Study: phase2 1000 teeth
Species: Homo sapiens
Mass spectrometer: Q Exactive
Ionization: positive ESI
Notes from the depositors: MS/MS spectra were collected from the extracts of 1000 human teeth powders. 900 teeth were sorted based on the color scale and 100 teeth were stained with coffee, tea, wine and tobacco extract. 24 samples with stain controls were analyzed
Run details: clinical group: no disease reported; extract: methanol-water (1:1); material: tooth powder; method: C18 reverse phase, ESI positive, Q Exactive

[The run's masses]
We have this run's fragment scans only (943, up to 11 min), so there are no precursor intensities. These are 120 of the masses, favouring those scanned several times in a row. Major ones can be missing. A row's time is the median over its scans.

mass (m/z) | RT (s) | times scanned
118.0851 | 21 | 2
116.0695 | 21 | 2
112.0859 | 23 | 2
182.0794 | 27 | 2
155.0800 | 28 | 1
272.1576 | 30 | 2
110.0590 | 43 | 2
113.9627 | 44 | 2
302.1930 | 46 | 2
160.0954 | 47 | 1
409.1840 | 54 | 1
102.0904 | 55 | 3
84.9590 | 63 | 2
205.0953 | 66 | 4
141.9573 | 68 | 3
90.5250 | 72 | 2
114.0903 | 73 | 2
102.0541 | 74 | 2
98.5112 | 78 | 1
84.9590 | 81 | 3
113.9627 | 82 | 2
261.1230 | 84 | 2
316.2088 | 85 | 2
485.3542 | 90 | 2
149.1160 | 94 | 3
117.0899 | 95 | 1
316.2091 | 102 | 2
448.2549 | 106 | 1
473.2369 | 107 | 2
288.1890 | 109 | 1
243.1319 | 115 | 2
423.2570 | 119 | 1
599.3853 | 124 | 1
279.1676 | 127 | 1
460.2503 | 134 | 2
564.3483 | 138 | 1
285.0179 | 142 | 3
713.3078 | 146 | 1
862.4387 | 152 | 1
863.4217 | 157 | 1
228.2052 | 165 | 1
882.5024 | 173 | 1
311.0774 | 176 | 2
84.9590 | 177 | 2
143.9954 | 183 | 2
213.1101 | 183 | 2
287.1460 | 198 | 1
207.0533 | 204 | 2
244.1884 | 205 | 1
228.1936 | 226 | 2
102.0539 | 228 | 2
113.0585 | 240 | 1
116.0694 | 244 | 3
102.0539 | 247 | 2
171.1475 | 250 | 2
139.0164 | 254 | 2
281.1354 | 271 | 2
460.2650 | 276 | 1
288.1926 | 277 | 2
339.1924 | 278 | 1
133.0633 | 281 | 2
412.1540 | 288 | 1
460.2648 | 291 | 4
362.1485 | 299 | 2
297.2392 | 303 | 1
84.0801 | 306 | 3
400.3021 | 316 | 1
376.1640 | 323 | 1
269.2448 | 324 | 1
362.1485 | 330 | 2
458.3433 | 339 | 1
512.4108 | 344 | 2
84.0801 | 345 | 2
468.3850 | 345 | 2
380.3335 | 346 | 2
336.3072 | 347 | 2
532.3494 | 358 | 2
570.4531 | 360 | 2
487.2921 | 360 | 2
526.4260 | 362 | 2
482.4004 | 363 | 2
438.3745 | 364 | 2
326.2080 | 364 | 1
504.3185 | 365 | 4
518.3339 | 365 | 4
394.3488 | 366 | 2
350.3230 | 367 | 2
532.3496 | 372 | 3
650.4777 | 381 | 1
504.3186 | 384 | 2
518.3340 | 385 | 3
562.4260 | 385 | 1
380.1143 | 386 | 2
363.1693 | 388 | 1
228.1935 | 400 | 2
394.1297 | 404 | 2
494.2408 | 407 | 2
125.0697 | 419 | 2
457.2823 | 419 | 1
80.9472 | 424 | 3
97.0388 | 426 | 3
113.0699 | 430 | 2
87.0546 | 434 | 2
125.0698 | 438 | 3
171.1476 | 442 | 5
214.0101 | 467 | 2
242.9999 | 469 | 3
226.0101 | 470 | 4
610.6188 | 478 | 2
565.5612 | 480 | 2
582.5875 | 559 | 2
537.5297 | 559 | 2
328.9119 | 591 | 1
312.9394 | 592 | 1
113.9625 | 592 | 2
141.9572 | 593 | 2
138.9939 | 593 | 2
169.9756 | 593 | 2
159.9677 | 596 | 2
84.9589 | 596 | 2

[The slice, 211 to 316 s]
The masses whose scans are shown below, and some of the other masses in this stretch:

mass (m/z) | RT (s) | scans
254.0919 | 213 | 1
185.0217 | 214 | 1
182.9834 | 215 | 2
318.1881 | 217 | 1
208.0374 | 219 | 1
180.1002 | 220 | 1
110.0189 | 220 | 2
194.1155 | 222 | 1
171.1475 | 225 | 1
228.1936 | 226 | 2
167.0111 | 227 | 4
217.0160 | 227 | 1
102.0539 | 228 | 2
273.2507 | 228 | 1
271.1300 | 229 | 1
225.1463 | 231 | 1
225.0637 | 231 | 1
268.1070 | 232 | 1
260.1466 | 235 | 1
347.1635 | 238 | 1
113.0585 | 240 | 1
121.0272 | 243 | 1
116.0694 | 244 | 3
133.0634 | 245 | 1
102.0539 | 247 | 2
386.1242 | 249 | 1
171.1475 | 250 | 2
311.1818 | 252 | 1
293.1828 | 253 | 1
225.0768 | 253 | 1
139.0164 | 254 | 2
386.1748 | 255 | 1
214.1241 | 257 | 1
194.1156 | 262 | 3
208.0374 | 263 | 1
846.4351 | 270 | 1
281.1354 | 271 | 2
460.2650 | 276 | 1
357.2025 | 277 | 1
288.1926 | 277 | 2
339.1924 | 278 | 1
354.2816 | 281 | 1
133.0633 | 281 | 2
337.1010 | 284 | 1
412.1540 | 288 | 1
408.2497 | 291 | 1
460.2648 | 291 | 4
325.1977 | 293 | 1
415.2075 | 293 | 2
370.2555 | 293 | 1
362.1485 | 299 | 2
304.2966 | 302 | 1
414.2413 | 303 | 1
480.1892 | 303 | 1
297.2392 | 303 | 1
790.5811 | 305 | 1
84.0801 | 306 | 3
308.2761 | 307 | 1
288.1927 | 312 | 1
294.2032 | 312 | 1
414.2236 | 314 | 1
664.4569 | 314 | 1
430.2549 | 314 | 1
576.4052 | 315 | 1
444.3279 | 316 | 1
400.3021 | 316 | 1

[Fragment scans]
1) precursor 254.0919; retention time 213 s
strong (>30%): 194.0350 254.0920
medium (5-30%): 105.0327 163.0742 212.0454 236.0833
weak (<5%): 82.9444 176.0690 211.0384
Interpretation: Neutral losses: C3H6 to 212.0454. Assigned product ions: 212.0454 C10H11ClNO2+, 194.0350 C10H9ClNO+, 163.0742 C10H11O2+. Ion C13H17ClNO2+, likely [M+H]+ of C13H16ClNO2; structure open. Estimated probability 0.73.

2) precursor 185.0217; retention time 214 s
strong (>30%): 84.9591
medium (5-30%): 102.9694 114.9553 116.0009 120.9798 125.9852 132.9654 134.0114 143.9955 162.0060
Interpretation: Reads as calcium adduct ion (CaC5H9N2O3+). Estimated probability 0.93.

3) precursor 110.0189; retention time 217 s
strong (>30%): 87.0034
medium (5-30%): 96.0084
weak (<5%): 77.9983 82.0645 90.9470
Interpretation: Reads as inorganic or metal-containing ion. Estimated probability 0.92.

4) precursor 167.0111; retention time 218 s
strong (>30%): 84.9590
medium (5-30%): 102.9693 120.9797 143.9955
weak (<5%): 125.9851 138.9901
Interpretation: Reads as inorganic or metal-containing ion. Estimated probability 0.80.

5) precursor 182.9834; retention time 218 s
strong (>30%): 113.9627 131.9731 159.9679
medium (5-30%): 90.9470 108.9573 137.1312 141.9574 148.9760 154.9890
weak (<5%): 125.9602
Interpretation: Reads as inorganic or metal-containing ion. Estimated probability 0.80.

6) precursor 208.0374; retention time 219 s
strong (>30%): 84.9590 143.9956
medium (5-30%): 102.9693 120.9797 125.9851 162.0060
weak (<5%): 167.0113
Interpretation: Reads as calcium adduct ion (CaC7H10N3O2+). Estimated probability 0.80.

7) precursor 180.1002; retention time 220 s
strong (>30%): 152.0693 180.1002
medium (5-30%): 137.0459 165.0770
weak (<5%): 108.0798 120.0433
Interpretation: Neutral losses: C2H4 to 152.0693. Fragment formulas: 152.0693 C8H10NO2+, 120.0433 C7H6NO+. [M+H]+ of C10H13NO2; best candidate, uncertain: ethyl 4-(methylamino)benzoate, CCOC(=O)c1ccc(NC)cc1. Estimated probability 0.54. Class: Benzene and substituted derivatives.
Candidates for C10H13NO2 [M+H]+, with the chance of each: ethyl 4-(methylamino)benzoate, CCOC(=O)c1ccc(NC)cc1, p=0.54; something else, p=0.46

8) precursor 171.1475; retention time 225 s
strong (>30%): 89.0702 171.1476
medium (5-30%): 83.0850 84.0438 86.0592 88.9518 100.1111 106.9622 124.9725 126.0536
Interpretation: Assigned product ions: 89.0702 C3H9N2O+, 83.0850 C6H11+. Ion C9H19N2O+, likely [M+H]+ of C9H18N2O; structure open. Estimated probability 0.94.
Candidates for C9H18N2O [M+H]+, with the chance of each: 2-amino-N-cyclohexylpropanamide, CC(N)C(=O)NC1CCCCC1, p=0.14; 1-Cyclohexyl-3-ethylurea, CCNC(=O)NC1CCCCC1, p=0.06; something else, p=0.80

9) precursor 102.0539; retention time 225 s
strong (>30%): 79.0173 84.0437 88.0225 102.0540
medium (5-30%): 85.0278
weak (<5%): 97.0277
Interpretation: Fragments: 85.0278 C4H5O2+, 84.0437 C4H6NO+. Ion C4H8NO2+, likely [M+H]+ of C4H7NO2; structure open. Estimated probability 0.99.
Candidates, with the chance of each: .gamma.-Amino-.beta.-hydroxybutyric acid, NCC(O)CC(=O)O as [M+H-H2O]+, p=0.19; 4-aminobut-2-enoic acid, NCC=CC(=O)O as [M+H]+, p=0.04; 3-iminobutanoic acid, CC(=N)CC(=O)O as [M+H]+, p=0.03; something else, p=0.74

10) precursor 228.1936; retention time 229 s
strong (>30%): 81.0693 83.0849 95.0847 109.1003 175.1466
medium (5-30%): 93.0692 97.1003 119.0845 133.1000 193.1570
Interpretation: Fragment formulas: 175.1466 C13H19+, 95.0847 C7H11+. The ion is C13H26NO2+. Estimated probability 1.00. Class: Fatty Acyls.

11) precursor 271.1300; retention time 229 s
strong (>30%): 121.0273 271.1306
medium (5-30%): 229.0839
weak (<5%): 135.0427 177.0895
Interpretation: Peaks explained: 229.0839 C14H13O3+, 121.0273 C7H5O2+. Ion C17H19O3+, likely [M+H]+ of C17H18O3; structure open. Estimated probability 0.99. Class: Benzene and substituted derivatives.

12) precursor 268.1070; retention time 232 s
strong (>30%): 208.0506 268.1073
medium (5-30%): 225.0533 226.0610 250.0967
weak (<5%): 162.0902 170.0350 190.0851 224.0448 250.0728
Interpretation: Neutral losses: H2O to 250.0967, C3H6 to 226.0610. Assigned product ions: 226.0610 C11H13ClNO2+, 208.0506 C11H11ClNO+. Ion C14H19ClNO2+, likely [M+H]+ of C14H18ClNO2; structure open. Estimated probability 0.87.

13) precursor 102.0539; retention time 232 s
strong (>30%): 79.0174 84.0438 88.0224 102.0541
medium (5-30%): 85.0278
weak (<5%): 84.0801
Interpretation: Fragments: 85.0278 C4H5O2+, 84.0438 C4H6NO+. Ion C4H8NO2+, likely [M+H]+ of C4H7NO2; structure open. Estimated probability 0.99.
Candidates, with the chance of each: .gamma.-Amino-.beta.-hydroxybutyric acid, NCC(O)CC(=O)O as [M+H-H2O]+, p=0.19; 4-aminobut-2-enoic acid, NCC=CC(=O)O as [M+H]+, p=0.04; 3-iminobutanoic acid, CC(=N)CC(=O)O as [M+H]+, p=0.03; something else, p=0.74

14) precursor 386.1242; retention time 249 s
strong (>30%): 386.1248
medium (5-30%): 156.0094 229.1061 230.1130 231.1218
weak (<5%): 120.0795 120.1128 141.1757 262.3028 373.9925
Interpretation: Assigned ions: 231.1218 C12H15N4O+, 229.1061 C12H13N4O+, 156.0094 C6H6NO2S+, 120.0795 C8H10N+. Ion C18H20N5O3S+, likely [M+H]+ of C18H19N5O3S; structure open. Estimated probability 0.88.
Candidates for C18H19N5O3S [M+H]+, with the chance of each: Nc1ccc(S(=O)(=O)Nc2nc3ccccc3nc2N2CCOCC2)cc1, p=0.26; something else, p=0.74

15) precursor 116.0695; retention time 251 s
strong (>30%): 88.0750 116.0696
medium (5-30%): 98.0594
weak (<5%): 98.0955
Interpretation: Fragment formulas: 98.0594 C5H8NO+, 88.0750 C4H10NO+. The ion is C5H10NO2+. Estimated probability 1.00.

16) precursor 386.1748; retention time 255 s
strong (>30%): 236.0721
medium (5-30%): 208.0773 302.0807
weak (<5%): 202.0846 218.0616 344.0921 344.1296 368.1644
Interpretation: Assigned ions: 236.0721 C12H14NO2S+, 208.0773 C11H14NOS+. Ion C22H28NO3S+, likely [M+H]+ of C22H27NO3S; structure open. Estimated probability 0.71.

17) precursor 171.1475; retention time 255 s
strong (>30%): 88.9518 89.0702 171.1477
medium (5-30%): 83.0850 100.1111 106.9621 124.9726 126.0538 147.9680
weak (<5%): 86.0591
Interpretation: Assigned product ions: 89.0702 C3H9N2O+, 83.0850 C6H11+. Ion C9H19N2O+, likely [M+H]+ of C9H18N2O; structure open. Estimated probability 0.94.
Candidates for C9H18N2O [M+H]+, with the chance of each: 2-amino-N-cyclohexylpropanamide, CC(N)C(=O)NC1CCCCC1, p=0.14; 1-Cyclohexyl-3-ethylurea, CCNC(=O)NC1CCCCC1, p=0.06; something else, p=0.80

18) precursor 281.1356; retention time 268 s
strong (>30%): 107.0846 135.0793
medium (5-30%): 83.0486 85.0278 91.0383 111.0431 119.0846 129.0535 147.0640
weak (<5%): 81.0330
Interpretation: Assigned ions: 135.0793 C9H11O+, 107.0846 C8H11+, 85.0278 C4H5O2+, 83.0486 C5H7O+. The ion is C15H21O5+. Estimated probability 0.99.
Candidates for C15H22O6 [M+H-H2O]+, with the chance of each: Cc1ccc(C2OC(CO)C(O)C(C(O)CO)O2)cc1C, p=0.09; Cc1ccc(C2OCC(O)C(C(O)C(O)CO)O2)c(C)c1, p=0.05; something else, p=0.86

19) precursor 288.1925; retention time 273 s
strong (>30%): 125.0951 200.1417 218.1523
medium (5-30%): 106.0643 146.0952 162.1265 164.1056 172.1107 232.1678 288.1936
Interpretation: Fragment formulas: 218.1523 C14H20NO+, 200.1417 C14H18N+. The ion is C18H26NO2+. Estimated probability 0.99.

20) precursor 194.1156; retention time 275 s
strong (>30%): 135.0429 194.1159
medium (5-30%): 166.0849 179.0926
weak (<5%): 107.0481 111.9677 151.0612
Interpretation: Peaks explained: 166.0849 C9H12NO2+, 135.0429 C8H7O2+, 107.0481 C7H7O+. The ion is C11H16NO2+. Estimated probability 1.00.
Candidates, with the chance of each: Ethyl 4-(dimethylamino)benzoate, CCOC(=O)c1ccc(N(C)C)cc1 as [M+H]+, p=0.24; 2-ethoxy-4-[1-hydroxy-2-(methylamino)ethyl]phenol, CCOc1cc(C(O)CNC)ccc1O as [M+H-H2O]+, p=0.07; something else, p=0.69

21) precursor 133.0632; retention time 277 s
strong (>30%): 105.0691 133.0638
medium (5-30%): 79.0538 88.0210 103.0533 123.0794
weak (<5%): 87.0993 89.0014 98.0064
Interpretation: Fragment formulas: 105.0691 C8H9+, 103.0533 C8H7+, 79.0538 C6H7+. The ion is C9H9O+. Estimated probability 1.00. Class: Benzene and substituted derivatives.

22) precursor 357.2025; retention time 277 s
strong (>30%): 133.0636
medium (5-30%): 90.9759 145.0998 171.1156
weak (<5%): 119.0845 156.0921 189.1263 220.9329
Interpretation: Peaks explained: 171.1156 C13H15+, 145.0998 C11H13+, 133.0636 C9H9O+. The ion is C22H29O4+. Estimated probability 0.98.

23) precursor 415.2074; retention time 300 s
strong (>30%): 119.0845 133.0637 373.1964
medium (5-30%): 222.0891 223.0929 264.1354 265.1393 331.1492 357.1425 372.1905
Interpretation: Fragment formulas: 133.0637 C9H9O+, 119.0845 C9H11+. The ion is C24H31O6+. Estimated probability 0.96.

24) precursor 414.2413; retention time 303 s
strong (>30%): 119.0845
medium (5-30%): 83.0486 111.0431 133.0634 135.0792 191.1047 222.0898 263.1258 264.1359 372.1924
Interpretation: Low-mass fragments fit 135.0792 C9H11O+, 119.0845 C9H11+, 111.0431 C6H7O2+, 83.0486 C5H7O+. Ranked ion formulas (unconfirmed): C25H36NO2S+ 0.19. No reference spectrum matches.

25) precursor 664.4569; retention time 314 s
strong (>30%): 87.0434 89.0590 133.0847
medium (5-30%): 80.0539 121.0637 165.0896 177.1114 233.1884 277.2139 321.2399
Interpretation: Fragment formulas: 133.0847 C6H13O3+, 89.0590 C4H9O2+, 87.0434 C4H7O2+. Ion C34H66NO11+, likely [M+NH4]+ of C34H62O11; structure open. Estimated probability 0.76.
Candidates for C34H62O11 [M+NH4]+, with the chance of each: Oxtoxynol-10, CC(C)(C)CC(C)(C)c1ccc(OCCOCCOCCOCCOCCOCCOCCOCCOCCOCCO)cc1, p=0.28; CCCCCCCCc1ccc(OCCOCCOCCOCCOCCOCCOCCOCCOCCOCCO)cc1, p=0.10; something else, p=0.62

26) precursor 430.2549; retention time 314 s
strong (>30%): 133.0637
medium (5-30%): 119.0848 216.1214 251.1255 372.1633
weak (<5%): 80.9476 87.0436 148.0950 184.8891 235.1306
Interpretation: Fragment formulas: 251.1255 C14H19O4+, 216.1214 C10H18NO4+, 133.0637 C9H9O+, 119.0848 C9H11+. Ion formula probably C25H36NO5+. Estimated probability 0.66.

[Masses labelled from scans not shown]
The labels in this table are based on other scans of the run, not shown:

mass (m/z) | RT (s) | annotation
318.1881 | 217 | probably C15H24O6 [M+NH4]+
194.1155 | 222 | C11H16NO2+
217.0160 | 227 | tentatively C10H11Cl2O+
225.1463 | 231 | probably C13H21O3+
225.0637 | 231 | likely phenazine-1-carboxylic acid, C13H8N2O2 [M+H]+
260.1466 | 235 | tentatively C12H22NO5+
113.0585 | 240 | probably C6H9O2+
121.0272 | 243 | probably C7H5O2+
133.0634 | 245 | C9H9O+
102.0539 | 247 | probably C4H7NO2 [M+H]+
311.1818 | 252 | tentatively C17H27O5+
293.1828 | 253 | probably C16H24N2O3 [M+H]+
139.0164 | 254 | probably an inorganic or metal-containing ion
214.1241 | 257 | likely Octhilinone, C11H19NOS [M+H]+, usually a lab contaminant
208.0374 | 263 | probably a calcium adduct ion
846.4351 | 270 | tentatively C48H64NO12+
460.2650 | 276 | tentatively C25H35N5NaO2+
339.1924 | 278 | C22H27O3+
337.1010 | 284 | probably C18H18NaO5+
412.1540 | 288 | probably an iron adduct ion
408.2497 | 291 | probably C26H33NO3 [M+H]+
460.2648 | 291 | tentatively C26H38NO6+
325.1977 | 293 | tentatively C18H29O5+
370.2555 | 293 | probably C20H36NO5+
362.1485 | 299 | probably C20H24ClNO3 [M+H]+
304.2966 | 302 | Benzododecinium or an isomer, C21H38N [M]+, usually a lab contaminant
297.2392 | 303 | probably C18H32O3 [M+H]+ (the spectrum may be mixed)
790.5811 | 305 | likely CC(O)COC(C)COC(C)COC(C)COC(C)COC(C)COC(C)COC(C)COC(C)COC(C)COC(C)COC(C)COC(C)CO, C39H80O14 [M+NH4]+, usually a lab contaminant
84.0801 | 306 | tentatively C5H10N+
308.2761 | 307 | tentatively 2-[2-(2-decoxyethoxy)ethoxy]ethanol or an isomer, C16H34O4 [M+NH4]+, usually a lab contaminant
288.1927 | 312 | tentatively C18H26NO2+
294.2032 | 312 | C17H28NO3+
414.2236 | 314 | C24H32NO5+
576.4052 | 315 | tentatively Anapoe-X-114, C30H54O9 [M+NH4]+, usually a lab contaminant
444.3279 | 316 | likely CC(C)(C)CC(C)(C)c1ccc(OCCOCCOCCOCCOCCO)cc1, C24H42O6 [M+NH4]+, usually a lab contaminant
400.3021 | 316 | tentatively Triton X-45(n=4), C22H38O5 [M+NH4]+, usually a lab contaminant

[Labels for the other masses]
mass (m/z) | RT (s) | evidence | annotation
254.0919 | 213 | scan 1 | probably C13H16ClNO2 [M+H]+
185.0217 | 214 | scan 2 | probably a calcium adduct ion
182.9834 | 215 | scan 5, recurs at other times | probably an inorganic or metal-containing ion (perhaps background, or a peak's tail)
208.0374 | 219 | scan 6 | probably a calcium adduct ion
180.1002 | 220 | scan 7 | tentatively ethyl 4-(methylamino)benzoate, C10H13NO2 [M+H]+
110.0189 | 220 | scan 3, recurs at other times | probably an inorganic or metal-containing ion (perhaps background, or a peak's tail)
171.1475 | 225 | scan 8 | probably C9H18N2O [M+H]+
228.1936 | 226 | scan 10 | C13H26NO2+
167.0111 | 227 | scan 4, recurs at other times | probably an inorganic or metal-containing ion (perhaps background, or a peak's tail)
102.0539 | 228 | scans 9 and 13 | probably C4H7NO2 [M+H]+
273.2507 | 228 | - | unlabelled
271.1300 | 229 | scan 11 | probably C17H18O3 [M+H]+
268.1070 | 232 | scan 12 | probably C14H18ClNO2 [M+H]+
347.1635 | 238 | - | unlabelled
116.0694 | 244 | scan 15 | C5H10NO2+
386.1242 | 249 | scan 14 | probably C18H19N5O3S [M+H]+
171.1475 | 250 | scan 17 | probably C9H18N2O [M+H]+
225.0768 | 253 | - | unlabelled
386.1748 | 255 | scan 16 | probably C22H27NO3S [M+H]+
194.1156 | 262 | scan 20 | C11H16NO2+
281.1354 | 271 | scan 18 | C15H21O5+
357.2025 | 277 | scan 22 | C22H29O4+
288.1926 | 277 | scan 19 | C18H26NO2+
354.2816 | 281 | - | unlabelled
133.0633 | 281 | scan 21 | C9H9O+
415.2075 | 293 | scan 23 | C24H31O6+
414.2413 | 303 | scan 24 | unlabelled
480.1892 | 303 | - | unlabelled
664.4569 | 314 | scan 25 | probably C34H62O11 [M+NH4]+, in a PEG-type series, so probably a contaminant
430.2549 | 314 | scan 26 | tentatively C25H36NO5+